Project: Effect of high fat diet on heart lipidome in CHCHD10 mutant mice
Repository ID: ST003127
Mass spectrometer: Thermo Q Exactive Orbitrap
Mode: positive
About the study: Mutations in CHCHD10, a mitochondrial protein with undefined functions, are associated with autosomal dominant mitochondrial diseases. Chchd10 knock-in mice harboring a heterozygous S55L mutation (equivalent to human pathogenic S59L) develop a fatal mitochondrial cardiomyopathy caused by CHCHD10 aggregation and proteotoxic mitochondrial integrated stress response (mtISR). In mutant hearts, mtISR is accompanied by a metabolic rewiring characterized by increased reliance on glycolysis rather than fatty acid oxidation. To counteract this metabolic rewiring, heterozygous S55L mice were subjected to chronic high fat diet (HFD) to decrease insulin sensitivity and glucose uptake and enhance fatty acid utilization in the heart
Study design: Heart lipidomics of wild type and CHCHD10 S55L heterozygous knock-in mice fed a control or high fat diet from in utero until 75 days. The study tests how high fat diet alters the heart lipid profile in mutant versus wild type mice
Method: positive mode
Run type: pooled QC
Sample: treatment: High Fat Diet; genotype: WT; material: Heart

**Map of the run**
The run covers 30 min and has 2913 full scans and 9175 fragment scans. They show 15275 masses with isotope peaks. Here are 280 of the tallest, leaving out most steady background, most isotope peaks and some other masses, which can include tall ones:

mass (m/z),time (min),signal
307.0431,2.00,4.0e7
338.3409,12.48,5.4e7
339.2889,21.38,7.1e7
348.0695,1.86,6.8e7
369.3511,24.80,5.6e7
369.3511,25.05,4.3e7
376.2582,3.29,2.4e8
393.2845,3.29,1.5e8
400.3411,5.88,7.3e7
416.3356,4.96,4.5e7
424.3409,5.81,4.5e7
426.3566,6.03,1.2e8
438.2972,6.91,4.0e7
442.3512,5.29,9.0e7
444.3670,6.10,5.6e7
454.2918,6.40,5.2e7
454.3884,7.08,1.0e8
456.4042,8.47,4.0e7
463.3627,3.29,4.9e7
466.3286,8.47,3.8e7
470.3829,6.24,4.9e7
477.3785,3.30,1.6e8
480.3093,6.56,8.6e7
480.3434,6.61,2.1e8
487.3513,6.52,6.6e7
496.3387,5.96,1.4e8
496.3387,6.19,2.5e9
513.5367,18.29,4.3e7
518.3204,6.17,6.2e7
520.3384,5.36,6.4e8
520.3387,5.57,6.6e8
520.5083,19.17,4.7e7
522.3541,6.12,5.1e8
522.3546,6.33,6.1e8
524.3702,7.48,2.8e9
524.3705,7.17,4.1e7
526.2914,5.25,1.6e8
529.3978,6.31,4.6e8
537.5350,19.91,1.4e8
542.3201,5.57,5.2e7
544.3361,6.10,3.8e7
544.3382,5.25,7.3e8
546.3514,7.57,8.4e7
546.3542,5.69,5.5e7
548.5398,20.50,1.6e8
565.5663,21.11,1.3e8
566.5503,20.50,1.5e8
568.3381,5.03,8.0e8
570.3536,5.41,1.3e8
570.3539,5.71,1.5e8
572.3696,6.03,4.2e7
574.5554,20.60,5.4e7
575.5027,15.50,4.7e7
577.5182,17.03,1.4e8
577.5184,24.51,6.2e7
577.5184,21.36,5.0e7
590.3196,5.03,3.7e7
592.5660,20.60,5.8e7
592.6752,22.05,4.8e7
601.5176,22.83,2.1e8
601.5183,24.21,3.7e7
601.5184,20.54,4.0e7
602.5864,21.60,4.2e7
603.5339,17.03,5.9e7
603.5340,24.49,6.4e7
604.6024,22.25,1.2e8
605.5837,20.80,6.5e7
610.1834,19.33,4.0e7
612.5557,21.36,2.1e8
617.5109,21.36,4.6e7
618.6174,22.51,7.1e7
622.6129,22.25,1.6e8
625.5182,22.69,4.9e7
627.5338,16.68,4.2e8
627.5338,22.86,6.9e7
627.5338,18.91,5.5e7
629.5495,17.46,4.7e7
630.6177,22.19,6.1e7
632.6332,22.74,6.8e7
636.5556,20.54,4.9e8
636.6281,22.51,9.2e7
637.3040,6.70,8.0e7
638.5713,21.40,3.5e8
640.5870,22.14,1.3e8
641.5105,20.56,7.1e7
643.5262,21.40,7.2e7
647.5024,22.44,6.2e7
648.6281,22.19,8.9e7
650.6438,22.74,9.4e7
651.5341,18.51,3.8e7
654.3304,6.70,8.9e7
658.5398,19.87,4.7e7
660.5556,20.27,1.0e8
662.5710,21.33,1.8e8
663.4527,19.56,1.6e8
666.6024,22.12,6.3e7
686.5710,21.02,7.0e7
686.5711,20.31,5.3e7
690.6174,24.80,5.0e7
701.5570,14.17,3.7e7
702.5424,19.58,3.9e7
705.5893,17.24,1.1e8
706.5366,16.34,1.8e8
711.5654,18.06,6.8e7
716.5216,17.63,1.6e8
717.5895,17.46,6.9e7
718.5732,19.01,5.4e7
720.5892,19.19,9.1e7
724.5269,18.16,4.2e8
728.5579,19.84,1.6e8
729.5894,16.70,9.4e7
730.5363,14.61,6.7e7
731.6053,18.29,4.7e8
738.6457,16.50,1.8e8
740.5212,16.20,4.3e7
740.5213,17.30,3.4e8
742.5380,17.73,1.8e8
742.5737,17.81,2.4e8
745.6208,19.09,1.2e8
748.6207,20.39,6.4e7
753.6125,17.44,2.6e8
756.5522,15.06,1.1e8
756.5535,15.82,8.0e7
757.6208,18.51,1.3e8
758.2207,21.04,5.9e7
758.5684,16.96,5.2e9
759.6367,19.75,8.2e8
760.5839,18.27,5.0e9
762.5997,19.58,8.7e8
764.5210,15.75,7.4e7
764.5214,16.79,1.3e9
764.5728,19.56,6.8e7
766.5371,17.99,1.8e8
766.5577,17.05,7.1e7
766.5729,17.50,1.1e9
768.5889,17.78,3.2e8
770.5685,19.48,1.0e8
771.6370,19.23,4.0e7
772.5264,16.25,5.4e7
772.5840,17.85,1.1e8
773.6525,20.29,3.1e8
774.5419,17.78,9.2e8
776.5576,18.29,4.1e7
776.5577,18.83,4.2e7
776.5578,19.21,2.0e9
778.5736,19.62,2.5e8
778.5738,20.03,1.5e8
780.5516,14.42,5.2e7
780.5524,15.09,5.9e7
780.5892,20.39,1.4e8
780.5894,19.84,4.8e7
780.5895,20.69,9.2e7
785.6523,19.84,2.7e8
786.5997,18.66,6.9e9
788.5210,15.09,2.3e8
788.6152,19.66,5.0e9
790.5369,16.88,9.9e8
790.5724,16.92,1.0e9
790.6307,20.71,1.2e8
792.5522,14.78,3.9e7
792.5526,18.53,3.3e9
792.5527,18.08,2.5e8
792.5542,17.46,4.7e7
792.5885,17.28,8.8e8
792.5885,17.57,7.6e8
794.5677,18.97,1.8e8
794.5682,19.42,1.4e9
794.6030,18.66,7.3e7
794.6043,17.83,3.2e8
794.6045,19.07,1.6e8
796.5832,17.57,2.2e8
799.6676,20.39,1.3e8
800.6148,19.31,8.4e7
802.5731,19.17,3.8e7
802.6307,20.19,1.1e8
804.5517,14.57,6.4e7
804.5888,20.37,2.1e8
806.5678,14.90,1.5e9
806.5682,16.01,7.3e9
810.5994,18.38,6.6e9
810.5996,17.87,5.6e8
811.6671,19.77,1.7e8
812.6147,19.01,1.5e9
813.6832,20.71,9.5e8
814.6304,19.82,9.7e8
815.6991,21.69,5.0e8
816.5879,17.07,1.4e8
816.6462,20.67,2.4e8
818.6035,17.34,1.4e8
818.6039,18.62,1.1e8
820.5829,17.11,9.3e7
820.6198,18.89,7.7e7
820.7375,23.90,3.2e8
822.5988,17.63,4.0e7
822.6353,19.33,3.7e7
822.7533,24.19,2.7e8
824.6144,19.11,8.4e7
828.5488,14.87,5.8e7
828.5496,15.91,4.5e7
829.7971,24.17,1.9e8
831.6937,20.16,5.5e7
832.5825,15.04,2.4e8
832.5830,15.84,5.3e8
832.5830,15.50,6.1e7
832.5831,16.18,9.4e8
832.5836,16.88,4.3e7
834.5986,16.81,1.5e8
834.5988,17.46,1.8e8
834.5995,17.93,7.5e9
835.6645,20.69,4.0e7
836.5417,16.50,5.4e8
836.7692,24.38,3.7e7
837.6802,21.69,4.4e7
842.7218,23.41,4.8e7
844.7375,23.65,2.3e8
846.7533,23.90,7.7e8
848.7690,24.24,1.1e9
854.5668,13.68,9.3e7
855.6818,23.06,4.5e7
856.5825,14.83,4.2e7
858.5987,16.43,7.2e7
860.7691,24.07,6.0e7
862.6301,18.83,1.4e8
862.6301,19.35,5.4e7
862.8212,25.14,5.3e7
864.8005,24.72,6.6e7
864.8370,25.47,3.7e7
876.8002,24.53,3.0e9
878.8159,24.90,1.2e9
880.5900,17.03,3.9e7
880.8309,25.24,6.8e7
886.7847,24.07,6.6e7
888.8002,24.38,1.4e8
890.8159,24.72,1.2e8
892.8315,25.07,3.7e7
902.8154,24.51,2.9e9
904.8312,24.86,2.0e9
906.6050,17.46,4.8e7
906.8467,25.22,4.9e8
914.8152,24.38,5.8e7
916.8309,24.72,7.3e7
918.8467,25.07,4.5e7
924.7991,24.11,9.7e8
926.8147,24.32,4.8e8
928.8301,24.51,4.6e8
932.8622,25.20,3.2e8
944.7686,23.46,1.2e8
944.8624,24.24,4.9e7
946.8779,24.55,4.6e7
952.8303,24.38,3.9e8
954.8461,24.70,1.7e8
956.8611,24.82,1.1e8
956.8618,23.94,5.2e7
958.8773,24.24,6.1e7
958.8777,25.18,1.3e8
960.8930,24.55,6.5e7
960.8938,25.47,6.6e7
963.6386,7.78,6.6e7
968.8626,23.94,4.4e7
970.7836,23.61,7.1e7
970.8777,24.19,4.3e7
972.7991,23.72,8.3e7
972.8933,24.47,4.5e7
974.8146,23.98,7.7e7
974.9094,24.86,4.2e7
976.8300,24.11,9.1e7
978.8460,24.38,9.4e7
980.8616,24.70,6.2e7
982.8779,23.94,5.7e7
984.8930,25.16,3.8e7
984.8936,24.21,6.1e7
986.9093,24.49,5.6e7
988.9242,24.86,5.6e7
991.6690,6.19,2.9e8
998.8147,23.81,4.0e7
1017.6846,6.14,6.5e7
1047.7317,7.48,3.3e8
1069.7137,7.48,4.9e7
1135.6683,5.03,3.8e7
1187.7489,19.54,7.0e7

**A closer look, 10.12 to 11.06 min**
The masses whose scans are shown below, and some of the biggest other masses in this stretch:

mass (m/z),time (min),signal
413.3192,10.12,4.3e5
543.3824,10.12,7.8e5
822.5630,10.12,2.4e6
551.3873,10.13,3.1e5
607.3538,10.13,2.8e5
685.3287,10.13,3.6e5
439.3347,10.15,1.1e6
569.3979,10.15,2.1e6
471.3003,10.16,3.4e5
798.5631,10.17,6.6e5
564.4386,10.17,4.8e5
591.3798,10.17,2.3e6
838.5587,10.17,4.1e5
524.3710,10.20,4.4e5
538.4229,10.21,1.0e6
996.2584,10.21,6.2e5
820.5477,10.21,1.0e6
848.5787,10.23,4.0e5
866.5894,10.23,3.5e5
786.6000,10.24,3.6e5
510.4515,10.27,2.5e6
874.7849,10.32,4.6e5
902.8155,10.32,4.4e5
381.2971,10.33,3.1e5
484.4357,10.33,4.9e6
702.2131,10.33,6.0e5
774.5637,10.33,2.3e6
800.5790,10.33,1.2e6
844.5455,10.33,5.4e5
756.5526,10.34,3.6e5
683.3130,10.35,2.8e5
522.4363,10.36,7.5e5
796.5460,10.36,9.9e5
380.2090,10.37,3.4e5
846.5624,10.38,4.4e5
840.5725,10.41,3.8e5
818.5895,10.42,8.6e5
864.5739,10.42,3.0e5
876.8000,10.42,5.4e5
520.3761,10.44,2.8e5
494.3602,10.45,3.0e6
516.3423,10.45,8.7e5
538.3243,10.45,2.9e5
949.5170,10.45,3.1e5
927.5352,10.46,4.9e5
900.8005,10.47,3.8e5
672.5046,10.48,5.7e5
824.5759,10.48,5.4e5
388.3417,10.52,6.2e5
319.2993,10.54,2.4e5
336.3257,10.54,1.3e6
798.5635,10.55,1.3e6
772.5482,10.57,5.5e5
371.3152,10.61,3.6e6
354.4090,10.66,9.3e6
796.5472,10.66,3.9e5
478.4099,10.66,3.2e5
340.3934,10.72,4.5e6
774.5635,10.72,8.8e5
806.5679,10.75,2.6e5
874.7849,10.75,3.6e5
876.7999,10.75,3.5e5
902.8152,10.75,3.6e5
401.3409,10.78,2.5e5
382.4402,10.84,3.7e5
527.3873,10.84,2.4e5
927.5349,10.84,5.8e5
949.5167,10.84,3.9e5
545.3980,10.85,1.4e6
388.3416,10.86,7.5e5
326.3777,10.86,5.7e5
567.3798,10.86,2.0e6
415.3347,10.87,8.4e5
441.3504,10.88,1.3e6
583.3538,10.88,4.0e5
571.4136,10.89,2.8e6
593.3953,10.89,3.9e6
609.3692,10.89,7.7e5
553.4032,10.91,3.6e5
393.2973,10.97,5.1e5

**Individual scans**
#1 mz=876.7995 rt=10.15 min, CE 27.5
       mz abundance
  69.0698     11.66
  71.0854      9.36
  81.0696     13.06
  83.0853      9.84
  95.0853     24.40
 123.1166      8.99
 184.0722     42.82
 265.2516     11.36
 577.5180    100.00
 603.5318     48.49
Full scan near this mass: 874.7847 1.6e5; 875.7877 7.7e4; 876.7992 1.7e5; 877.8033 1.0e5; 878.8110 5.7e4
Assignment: Level 3: TG 52:2 | C55H102O6 | [M+NH4]+.
Annotated peaks: 69.0698 C5H9+ | 71.0854 C5H11+ | 81.0696 C6H9+ | 83.0853 C6H11+ | 95.0853 C7H11+ | 123.1166 C9H15+ | 265.2516 C18H33O+ | 577.5180 C37H69O4+ | 603.5318 C39H71O4+

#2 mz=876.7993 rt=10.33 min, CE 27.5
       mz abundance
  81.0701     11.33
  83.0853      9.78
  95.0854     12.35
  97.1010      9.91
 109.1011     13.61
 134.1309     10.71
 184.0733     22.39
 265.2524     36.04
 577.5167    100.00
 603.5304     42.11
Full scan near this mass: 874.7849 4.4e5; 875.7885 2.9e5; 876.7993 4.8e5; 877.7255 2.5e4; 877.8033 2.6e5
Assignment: triacylglycerol; TG 52:2; C55H102O6; [M+NH4]+. Only the total of carbons and double bonds is known.
Annotated peaks: 81.0701 C6H9+ | 83.0853 C6H11+ | 95.0854 C7H11+ | 97.1010 C7H13+ | 109.1011 C8H13+ | 265.2524 C18H33O+ | 577.5167 C37H69O4+

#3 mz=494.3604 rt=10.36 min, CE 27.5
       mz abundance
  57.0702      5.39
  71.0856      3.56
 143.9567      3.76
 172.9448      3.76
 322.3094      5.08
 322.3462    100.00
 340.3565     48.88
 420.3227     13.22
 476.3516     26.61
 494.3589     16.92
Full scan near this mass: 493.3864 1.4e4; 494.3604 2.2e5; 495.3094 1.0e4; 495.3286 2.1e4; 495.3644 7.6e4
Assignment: [M+H]+ of LPE O-20:1, C25H52NO6P.
Annotated peaks: 57.0702 C4H9+ | 322.3094 C21H40NO+ | 322.3462 C22H44N+ | 340.3565 C22H46NO+ | 420.3227 C22H47NO4P+ (C3H6O2 lost) | 476.3516 C25H51NO5P+ (H2O lost) | 494.3589 precursor

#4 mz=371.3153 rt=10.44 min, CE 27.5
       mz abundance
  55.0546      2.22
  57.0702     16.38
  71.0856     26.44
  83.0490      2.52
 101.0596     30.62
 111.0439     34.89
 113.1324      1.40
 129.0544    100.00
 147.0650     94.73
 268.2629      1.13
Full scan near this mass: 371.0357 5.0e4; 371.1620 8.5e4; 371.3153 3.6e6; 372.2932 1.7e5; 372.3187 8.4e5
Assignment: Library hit: Di(2-ethylhexyl) adipate; C22H42O4; [M+H]+; O(CC(CC)CCCC)C(=O)CCCCC(=O)OCC(CC)CCCC.
Annotated peaks: 55.0546 C4H7+ | 57.0702 C4H9+ (*CCCC) | 71.0856 C5H11+ | 101.0596 C5H9O2+ | 111.0439 C6H7O2+ | 129.0544 C6H9O3+ | 147.0650 C6H11O4+

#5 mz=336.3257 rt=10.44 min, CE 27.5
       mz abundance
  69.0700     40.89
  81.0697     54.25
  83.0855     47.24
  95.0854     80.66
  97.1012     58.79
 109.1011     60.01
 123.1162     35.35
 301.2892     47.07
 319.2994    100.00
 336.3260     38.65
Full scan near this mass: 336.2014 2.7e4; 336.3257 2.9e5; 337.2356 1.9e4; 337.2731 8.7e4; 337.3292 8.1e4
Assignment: Ion C22H42NO+, likely [M+H]+ of C22H41NO; structure open.
Annotated peaks: 69.0700 C5H9+ | 81.0697 C6H9+ | 83.0855 C6H11+ | 95.0854 C7H11+ | 97.1012 C7H13+ | 109.1011 C8H13+ | 123.1162 C9H15+ | 301.2892 C22H37+ (H2O + NH3 lost) | 319.2994 C22H39O+ (NH3 lost) | 336.3260 precursor

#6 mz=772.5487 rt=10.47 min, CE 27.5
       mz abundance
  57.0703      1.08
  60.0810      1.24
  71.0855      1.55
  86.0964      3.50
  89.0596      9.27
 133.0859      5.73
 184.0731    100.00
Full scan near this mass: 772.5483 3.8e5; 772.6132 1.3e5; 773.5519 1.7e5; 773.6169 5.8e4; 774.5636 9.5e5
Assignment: Tentatively the lipid PC 34:3;O (C42H78NO9P, [M+H]+). This scan alone may not settle the call.

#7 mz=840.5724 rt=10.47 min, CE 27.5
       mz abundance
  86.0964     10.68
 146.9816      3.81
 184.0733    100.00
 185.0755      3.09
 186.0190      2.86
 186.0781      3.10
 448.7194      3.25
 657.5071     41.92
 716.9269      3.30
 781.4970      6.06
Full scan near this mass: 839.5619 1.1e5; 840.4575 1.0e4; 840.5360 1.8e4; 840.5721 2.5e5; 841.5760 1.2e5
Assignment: Composition C44H84NNaO10P+; not identified further. Another ion of the same compound would help confirm this.
Annotated peaks: 86.0964 C5H12N+ | 781.4970 C41H75NaO10P+ (C3H9N lost)

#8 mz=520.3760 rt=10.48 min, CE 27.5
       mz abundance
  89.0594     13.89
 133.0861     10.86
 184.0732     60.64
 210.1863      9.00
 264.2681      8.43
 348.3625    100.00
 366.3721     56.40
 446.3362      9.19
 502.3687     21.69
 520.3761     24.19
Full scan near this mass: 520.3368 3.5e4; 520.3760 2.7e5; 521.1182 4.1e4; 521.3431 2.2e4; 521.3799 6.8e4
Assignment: Probably LPC O-19:2, C27H54NO6P, as [M+H]+.
Annotated peaks: 264.2681 C18H34N+ | 348.3625 C24H46N+ | 366.3721 C24H48NO+ | 520.3761 precursor

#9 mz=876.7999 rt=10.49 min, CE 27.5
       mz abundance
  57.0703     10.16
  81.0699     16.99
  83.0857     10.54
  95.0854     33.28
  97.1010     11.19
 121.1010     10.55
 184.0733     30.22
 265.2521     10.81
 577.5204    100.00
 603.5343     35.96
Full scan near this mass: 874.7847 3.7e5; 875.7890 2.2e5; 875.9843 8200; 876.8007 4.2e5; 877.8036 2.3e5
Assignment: [M+NH4]+ of TG 52:2, C55H102O6 (rule-based lipid annotation). Sum composition; the individual chains are not resolved.
Annotated peaks: 57.0703 C4H9+ | 81.0699 C6H9+ | 83.0857 C6H11+ | 95.0854 C7H11+ | 97.1010 C7H13+ | 121.1010 C9H13+ | 265.2521 C18H33O+ | 577.5204 C37H69O4+ | 603.5343 C39H71O4+

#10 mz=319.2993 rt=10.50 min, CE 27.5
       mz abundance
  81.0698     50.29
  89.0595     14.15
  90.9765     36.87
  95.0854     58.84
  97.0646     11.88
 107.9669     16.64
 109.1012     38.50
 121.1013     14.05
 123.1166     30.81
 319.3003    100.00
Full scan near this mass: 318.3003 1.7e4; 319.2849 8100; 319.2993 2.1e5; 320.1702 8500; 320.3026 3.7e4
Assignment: Comes out with scan 5, and the two masses fit one molecule, C22H41NO, as [M+H]+ there and [M+H-NH3]+ here. Without that clue: Tentatively the lipid FA 22:2 (C22H40O2, [M+H-H2O]+).
Annotated peaks: 81.0698 C6H9+ | 95.0854 C7H11+ | 97.0646 C6H9O+ | 109.1012 C8H13+ | 121.1013 C9H13+ | 123.1166 C9H15+ | 319.3003 precursor

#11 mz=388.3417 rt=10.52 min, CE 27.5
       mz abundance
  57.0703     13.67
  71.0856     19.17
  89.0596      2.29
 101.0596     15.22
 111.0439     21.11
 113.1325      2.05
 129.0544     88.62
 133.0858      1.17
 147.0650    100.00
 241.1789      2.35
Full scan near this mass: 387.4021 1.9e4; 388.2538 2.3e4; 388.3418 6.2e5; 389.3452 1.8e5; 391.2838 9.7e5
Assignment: Composition C22H46NO4+; not identified further.
Annotated peaks: 57.0703 C4H9+ | 71.0856 C5H11+ | 101.0596 C5H9O2+ | 111.0439 C6H7O2+ | 129.0544 C6H9O3+ | 147.0650 C6H11O4+

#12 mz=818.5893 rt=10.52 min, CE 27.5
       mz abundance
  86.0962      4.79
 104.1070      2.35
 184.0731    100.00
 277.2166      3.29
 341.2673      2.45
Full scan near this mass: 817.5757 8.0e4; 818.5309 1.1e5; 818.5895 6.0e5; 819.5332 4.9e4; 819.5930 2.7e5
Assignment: Probably PC 36:2;O2, C44H84NO10P, as [M+H]+.
Annotated peaks: 86.0962 C5H12N+

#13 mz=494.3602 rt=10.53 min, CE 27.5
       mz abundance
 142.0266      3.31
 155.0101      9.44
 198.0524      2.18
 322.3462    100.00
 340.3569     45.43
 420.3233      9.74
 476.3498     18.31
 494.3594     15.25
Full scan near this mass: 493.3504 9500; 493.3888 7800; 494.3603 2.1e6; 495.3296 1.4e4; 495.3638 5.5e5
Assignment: [M+H]+ of LPE O-20:1, C25H52NO6P.
Annotated peaks: 155.0101 C3H8O5P+ | 322.3462 C22H44N+ | 340.3569 C22H46NO+ | 420.3233 C22H47NO4P+ (C3H6O2 lost) | 476.3498 C25H51NO5P+ (H2O lost) | 494.3594 precursor

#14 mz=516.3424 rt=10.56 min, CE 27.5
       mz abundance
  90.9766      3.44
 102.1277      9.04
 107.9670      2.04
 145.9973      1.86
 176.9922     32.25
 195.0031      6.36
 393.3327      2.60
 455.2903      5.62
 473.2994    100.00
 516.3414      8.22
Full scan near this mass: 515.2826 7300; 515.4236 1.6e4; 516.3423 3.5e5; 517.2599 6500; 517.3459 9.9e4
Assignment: This mass peaks at the same time as that of scan 3, and the two masses fit one molecule, C25H52NO6P, as [M+H]+ there and [M+Na]+ here. Probably LPE O-20:1, C25H52NO6P, as [M+Na]+.
Annotated peaks: 102.1277 C6H16N+ | 176.9922 C3H7NaO5P+ | 195.0031 C3H9NaO6P+ | 455.2903 C23H45NaO5P+ (C2H7NO lost) | 473.2994 C23H47NaO6P+ (C2H5N lost) | 516.3414 precursor

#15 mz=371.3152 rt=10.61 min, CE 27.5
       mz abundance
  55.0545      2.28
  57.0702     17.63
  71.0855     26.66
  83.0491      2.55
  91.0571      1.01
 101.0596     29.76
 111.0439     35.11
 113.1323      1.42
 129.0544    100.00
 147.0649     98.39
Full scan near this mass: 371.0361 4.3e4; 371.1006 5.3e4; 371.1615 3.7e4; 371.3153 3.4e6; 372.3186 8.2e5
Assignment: C22H42O4, seen as [M+H]+. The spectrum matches Di(2-ethylhexyl) adipate, CCCCC(CC)COC(=O)CCCCC(=O)OCC(CC)CCCC (MSI level 2).
Annotated peaks: 55.0545 C4H7+ | 57.0702 C4H9+ (*CCCC) | 71.0855 C5H11+ | 101.0596 C5H9O2+ | 111.0439 C6H7O2+ | 129.0544 C6H9O3+ | 147.0649 C6H11O4+

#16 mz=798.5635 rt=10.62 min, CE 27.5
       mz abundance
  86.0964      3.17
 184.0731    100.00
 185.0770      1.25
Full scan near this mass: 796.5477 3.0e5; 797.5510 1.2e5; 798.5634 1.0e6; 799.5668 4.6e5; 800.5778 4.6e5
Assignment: [M+H]+ of PC 36:4;O, C44H80NO9P.

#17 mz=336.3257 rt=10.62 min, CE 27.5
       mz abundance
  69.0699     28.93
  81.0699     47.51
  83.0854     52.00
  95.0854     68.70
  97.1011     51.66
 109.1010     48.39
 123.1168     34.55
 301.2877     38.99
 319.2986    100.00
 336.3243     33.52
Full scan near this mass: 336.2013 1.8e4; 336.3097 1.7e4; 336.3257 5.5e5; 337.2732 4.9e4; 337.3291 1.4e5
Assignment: Ion C22H42NO+, likely [M+H]+ of C22H41NO; structure open.
Annotated peaks: 69.0699 C5H9+ | 81.0699 C6H9+ | 83.0854 C6H11+ | 95.0854 C7H11+ | 97.1011 C7H13+ | 109.1010 C8H13+ | 123.1168 C9H15+ | 301.2877 C22H37+ (H2O + NH3 lost) | 319.2986 C22H39O+ (NH3 lost) | 336.3243 precursor

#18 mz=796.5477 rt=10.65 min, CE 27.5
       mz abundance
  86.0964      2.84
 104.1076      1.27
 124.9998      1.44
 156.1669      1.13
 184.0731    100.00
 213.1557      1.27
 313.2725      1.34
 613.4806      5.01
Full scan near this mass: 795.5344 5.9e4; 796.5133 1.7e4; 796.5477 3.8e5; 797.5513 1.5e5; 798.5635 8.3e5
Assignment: Ion C44H79NO9P+, likely [M+H]+ of C44H78NO9P; structure open.

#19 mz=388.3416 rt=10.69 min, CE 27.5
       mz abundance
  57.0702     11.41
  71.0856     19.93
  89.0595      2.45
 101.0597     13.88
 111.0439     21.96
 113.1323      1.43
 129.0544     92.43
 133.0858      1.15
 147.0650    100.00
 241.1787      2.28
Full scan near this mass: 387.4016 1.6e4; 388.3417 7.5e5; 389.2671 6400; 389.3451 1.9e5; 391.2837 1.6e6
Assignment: Composition C22H46NO4+; not identified further. Likely class: Fatty Acyls.
Annotated peaks: 57.0702 C4H9+ | 71.0856 C5H11+ | 101.0597 C5H9O2+ | 111.0439 C6H7O2+ | 129.0544 C6H9O3+ | 147.0650 C6H11O4+

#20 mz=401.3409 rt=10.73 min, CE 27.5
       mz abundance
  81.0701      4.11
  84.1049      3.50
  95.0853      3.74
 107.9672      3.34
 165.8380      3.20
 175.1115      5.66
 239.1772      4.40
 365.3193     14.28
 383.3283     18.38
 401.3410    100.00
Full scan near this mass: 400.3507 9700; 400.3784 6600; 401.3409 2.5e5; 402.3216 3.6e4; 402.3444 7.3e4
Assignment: Composition C27H45O2+; not identified further. This scan alone may not settle the call.

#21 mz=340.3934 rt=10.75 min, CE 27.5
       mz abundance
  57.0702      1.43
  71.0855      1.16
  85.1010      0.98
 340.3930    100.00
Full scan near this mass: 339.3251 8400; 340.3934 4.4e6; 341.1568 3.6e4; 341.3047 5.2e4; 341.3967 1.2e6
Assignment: Composition C23H50N+; not identified further.
Annotated peaks: 57.0702 C4H9+ | 71.0855 C5H11+ | 85.1010 C6H13+ | 340.3930 precursor

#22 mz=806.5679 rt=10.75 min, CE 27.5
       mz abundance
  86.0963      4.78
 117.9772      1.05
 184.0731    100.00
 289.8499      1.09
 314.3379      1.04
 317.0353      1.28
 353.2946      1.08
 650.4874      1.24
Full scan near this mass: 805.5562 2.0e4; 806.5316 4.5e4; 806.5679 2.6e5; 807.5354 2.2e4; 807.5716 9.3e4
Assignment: Lipid: PC 38:6 (C46H80NO8P, [M+H]+).
Annotated peaks: 86.0963 C5H12N+

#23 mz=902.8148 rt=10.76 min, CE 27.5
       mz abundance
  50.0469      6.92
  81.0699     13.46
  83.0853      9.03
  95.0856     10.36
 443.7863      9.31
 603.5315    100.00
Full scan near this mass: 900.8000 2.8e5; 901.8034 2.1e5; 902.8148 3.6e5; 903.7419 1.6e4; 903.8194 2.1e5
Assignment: triacylglycerol; TG 54:3; C57H104O6; [M+NH4]+.
Annotated peaks: 81.0699 C6H9+ | 83.0853 C6H11+ | 95.0856 C7H11+

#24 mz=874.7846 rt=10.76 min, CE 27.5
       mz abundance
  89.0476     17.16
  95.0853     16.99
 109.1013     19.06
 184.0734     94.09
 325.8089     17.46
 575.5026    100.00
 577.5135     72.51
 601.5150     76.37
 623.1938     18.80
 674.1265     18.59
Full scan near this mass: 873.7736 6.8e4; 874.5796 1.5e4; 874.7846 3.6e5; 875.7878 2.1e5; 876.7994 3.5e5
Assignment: Fragments with one fitting formula: 109.1013 C8H13+, 95.0853 C7H11+. No confident formula. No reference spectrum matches.

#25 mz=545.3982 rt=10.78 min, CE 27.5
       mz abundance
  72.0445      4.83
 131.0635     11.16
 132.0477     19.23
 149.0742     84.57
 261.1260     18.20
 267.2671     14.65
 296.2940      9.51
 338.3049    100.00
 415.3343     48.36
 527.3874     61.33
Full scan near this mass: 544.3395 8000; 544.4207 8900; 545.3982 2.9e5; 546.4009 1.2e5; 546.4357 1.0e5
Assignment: Ion C29H57N2O5S+, likely [M+H]+ of C29H56N2O5S; structure open.
Annotated peaks: 72.0445 C3H6NO+ | 131.0635 C5H11N2S+ | 132.0477 C5H10NOS+ | 149.0742 C5H13N2OS+ | 267.2671 C18H35O+ | 296.2940 C19H38NO+ | 338.3049 C21H40NO2+ | 415.3343 C23H47N2O2S+ | 527.3874 C29H55N2O4S+ (H2O lost)
Chance of each structure for C29H56N2O5S [M+H]+: CCCCCCCCCCCCCCCCCC(=O)SCCNC(=O)CCNC(=O)C(O)C(C)(C)CO (in silico) 0.21 | other 0.79

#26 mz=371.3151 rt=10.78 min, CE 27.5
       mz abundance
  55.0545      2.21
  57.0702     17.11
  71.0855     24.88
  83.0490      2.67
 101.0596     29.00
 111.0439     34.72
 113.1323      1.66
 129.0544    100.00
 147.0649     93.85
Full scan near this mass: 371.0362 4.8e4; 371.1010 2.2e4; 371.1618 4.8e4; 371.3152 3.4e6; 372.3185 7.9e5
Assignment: [M+H]+ of Di(2-ethylhexyl) adipate (C22H42O4); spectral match. CCCCC(CC)COC(=O)CCCCC(=O)OCC(CC)CCCC.
Annotated peaks: 55.0545 C4H7+ | 57.0702 C4H9+ (*CCCC) | 71.0855 C5H11+ | 101.0596 C5H9O2+ | 111.0439 C6H7O2+ | 129.0544 C6H9O3+ | 147.0649 C6H11O4+

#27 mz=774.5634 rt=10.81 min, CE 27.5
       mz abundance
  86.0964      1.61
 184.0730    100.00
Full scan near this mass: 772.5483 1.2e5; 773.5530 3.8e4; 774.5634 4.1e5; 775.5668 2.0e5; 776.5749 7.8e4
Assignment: Ion C42H81NO9P+, likely [M+H]+ of C42H80NO9P; structure open. Likely class: Glycerophospholipids.

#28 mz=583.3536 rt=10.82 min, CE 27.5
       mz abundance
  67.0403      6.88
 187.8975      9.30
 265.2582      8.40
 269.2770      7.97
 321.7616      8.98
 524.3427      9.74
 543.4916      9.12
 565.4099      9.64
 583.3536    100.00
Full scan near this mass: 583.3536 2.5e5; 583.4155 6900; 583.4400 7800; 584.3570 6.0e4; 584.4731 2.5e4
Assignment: Comes out with scan 25, and the two masses fit one molecule, C29H56N2O5S, as [M+H]+ there and [M+K]+ here. So this ion is probably C29H56KN2O5S+.

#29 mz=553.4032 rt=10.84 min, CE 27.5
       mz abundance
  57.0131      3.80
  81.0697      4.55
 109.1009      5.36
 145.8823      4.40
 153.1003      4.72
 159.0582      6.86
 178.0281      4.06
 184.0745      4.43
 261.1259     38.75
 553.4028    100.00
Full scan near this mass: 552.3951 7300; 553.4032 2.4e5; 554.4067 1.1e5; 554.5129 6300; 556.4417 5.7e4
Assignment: Best ion formula, uncertain: C31H57N2O4S+. Another ion of the same compound would help confirm this.
Annotated peaks: 81.0697 C6H9+ | 109.1009 C8H13+ | 159.0582 C6H11N2OS+ | 261.1259 C11H21N2O3S+ | 553.4028 precursor

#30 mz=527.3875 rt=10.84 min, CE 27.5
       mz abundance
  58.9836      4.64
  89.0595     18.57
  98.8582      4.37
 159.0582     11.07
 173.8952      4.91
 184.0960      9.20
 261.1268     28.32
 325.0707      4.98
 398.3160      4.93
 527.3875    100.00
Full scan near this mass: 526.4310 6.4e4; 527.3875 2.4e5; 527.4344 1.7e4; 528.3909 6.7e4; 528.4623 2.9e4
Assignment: Elutes with scan 25, whose fragments include this mass, so it may be a piece broken off in the ion source. Without that clue: Best ion formula, uncertain: C29H55N2O4S+. Another ion of the same compound would help confirm this.
Annotated peaks: 159.0582 C6H11N2OS+ | 184.0960 C9H14NO3+ | 398.3160 C27H42O2+• | 527.3875 precursor

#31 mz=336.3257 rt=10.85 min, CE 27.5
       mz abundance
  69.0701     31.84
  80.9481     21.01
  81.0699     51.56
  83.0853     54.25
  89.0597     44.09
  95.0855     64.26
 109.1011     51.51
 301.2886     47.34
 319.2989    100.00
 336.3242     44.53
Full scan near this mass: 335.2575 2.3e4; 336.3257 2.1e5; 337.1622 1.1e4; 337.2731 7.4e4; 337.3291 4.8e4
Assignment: Composition C22H42NO+; not identified further.
Annotated peaks: 69.0701 C5H9+ | 81.0699 C6H9+ | 83.0853 C6H11+ | 95.0855 C7H11+ | 109.1011 C8H13+ | 301.2886 C22H37+ (H2O + NH3 lost) | 319.2989 C22H39O+ (NH3 lost) | 336.3242 precursor

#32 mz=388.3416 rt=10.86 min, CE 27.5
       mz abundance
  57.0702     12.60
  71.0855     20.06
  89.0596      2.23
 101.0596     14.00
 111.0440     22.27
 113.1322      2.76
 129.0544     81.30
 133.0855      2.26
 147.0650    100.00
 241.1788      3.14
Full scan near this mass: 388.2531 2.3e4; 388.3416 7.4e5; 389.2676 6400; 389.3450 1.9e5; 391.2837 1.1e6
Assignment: Composition C22H46NO4+; not identified further.
Annotated peaks: 57.0702 C4H9+ | 71.0855 C5H11+ | 101.0596 C5H9O2+ | 111.0440 C6H7O2+ | 129.0544 C6H9O3+ | 147.0650 C6H11O4+

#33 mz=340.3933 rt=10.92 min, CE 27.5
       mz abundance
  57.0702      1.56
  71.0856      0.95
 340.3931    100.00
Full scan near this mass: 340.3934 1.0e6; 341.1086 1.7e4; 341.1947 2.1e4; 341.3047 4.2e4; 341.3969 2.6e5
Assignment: Best ion formula, uncertain: C23H50N+.
Annotated peaks: 57.0702 C4H9+ | 71.0856 C5H11+ | 340.3931 precursor

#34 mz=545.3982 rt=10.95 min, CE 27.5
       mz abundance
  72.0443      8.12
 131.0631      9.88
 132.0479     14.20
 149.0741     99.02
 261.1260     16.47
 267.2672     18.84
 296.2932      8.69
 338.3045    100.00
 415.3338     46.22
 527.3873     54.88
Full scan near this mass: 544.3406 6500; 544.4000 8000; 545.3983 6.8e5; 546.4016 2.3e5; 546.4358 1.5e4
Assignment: Ion C29H57N2O5S+, likely [M+H]+ of C29H56N2O5S; structure open. Likely class: Fatty Acyls.
Annotated peaks: 72.0443 C3H6NO+ | 131.0631 C5H11N2S+ | 132.0479 C5H10NOS+ | 149.0741 C5H13N2OS+ | 267.2672 C18H35O+ | 338.3045 C21H40NO2+ | 415.3338 C23H47N2O2S+ | 527.3873 C29H55N2O4S+ (H2O lost)
Chance of each structure for C29H56N2O5S [M+H]+: CCCCCCCCCCCCCCCCCC(=O)SCCNC(=O)CCNC(=O)C(O)C(C)(C)CO (in silico) 0.21 | other 0.79

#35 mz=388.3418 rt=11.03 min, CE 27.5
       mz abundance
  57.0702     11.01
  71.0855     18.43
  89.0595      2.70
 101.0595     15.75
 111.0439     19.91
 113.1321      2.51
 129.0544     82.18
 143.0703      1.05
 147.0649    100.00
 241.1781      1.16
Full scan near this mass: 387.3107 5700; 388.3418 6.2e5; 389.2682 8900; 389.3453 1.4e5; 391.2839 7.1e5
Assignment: Composition C22H46NO4+; not identified further.
Annotated peaks: 57.0702 C4H9+ | 71.0855 C5H11+ | 101.0595 C5H9O2+ | 111.0439 C6H7O2+ | 129.0544 C6H9O3+ | 147.0649 C6H11O4+

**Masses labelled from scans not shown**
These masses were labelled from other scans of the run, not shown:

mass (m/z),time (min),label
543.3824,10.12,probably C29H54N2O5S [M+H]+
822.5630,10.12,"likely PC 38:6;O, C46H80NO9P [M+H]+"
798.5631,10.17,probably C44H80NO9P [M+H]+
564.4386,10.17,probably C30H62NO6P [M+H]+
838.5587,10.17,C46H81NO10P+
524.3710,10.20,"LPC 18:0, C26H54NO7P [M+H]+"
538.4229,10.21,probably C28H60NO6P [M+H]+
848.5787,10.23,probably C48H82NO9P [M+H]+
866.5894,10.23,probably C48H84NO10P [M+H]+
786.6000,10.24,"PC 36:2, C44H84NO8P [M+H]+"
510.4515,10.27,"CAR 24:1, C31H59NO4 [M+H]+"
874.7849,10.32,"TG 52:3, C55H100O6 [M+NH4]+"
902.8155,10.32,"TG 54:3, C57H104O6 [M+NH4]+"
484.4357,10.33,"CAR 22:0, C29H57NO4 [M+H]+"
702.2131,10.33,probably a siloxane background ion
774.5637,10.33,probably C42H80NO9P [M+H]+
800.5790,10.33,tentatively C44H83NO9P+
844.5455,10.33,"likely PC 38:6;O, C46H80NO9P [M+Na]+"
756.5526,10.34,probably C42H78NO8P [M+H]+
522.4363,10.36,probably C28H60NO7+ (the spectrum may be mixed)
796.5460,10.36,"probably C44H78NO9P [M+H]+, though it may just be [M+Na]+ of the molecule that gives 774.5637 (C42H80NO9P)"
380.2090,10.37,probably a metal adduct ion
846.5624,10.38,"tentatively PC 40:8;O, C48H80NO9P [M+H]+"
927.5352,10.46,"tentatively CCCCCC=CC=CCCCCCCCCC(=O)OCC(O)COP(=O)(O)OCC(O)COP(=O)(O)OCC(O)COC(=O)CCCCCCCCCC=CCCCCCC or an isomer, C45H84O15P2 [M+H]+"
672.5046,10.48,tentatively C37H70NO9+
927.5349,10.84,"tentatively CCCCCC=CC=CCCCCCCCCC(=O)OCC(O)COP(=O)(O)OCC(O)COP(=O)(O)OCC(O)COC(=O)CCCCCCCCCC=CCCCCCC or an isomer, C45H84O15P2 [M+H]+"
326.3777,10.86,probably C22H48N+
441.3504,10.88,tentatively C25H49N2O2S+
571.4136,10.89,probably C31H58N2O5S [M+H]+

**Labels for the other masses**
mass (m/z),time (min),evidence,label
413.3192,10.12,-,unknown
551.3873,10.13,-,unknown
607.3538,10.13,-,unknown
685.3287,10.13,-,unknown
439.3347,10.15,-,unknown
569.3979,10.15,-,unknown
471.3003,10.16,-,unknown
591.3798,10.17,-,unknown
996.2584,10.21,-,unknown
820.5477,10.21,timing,probably [M+Na]+ of the molecule that gives 798.5631 (C44H80NO9P)
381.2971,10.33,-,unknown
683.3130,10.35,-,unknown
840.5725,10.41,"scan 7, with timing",probably [M+Na]+ of the molecule that gives 818.5895 (likely PC 36:2;O2)
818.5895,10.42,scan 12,"likely PC 36:2;O2, C44H84NO10P [M+H]+"
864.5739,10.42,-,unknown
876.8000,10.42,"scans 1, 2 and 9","TG 52:2, C55H102O6 [M+NH4]+"
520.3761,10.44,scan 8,"likely LPC O-19:2, C27H54NO6P [M+H]+"
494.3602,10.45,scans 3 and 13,"LPE O-20:1, C25H52NO6P [M+H]+"
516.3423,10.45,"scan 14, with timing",probably [M+Na]+ of the molecule that gives 494.3602 (LPE O-20:1)
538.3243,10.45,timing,probably [M+2Na-H]+ of the molecule that gives 494.3602 (LPE O-20:1)
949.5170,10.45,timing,probably [M+Na]+ of the molecule that gives 927.5352 (C45H84O15P2)
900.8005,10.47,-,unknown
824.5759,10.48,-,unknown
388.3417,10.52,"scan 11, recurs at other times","C22H46NO4+ (perhaps background, or a peak's tail)"
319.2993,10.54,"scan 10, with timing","tentatively FA 22:2, C22H40O2 [M+H-H2O]+, though it may just be [M+H-NH3]+ of the molecule that gives 336.3257 (C22H41NO)"
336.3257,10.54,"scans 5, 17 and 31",probably C22H41NO [M+H]+
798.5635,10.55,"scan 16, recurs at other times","PC 36:4;O, C44H80NO9P [M+H]+ (perhaps background, or a peak's tail)"
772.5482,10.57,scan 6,"tentatively PC 34:3;O, C42H78NO9P [M+H]+"
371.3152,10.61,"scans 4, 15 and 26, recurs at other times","putatively Di(2-ethylhexyl) adipate, C22H42O4 [M+H]+, usually a lab contaminant (perhaps background, or a peak's tail)"
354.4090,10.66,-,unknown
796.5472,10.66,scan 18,probably C44H78NO9P [M+H]+
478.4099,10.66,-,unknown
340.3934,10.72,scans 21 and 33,C23H50N+
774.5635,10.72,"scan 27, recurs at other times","probably C42H80NO9P [M+H]+ (perhaps background, or a peak's tail)"
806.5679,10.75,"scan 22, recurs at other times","PC 38:6, C46H80NO8P [M+H]+ (perhaps background, or a peak's tail)"
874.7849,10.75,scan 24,unknown
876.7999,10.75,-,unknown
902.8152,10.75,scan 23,"TG 54:3, C57H104O6 [M+NH4]+"
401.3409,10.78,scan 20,probably C27H45O2+
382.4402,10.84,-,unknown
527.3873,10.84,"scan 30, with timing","C29H55N2O4S+, probably an in-source fragment of the molecule that gives 545.3980 (C29H56N2O5S)"
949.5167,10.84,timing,probably [M+Na]+ of the molecule that gives 927.5349 (C45H84O15P2)
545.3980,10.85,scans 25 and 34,probably C29H56N2O5S [M+H]+
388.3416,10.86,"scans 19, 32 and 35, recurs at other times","C22H46NO4+ (perhaps background, or a peak's tail)"
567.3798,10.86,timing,probably [M+Na]+ of the molecule that gives 545.3980 (C29H56N2O5S)
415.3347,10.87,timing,probably an in-source fragment of the molecule that gives 545.3980 (C29H56N2O5S)
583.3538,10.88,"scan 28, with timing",probably [M+K]+ of the molecule that gives 545.3980 (C29H56N2O5S)
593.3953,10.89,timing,probably [M+Na]+ of the molecule that gives 571.4136 (C31H58N2O5S)
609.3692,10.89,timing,probably [M+K]+ of the molecule that gives 571.4136 (C31H58N2O5S)
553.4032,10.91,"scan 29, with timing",probably [M+H-H2O]+ of the molecule that gives 571.4136 (C31H58N2O5S)
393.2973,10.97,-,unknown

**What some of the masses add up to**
- At 10.17 min, 2 masses probably come from one molecule, C44H80NO9P: 798.5631 [M+H]+ and 820.5477 [M+Na]+.
- At 10.42 min, 2 masses probably come from one molecule, likely PC 36:2;O2 (C44H84NO10P): 818.5895 [M+H]+ and 840.5725 [M+Na]+.
- At 10.45 min, 3 masses probably come from one molecule, LPE O-20:1 (C25H52NO6P): 494.3602 [M+H]+, 516.3423 [M+Na]+ and 538.3243 [M+2Na-H]+.
- At 10.46 min, 2 masses probably come from one molecule, tentatively CCCCCC=CC=CCCCCCCCCC(=O)OCC(O)COP(=O)(O)OCC(O)COP(=O)(O)OCC(O)COC(=O)CCCCCCCCCC=CCCCCCC or an isomer (C45H84O15P2): 927.5352 [M+H]+ and 949.5170 [M+Na]+.
- At 10.84 min, 2 masses probably come from one molecule, tentatively CCCCCC=CC=CCCCCCCCCC(=O)OCC(O)COP(=O)(O)OCC(O)COP(=O)(O)OCC(O)COC(=O)CCCCCCCCCC=CCCCCCC or an isomer (C45H84O15P2): 927.5349 [M+H]+ and 949.5167 [M+Na]+.
- At 10.85 min, 5 masses probably come from one molecule, C29H56N2O5S: 545.3980 [M+H]+, 567.3798 [M+Na]+, 583.3538 [M+K]+, 415.3347 fragment and 527.3873 fragment.
- At 10.89 min, 4 masses probably come from one molecule, C31H58N2O5S: 571.4136 [M+H]+, 593.3953 [M+Na]+, 609.3692 [M+K]+ and 553.4032 [M+H-H2O]+.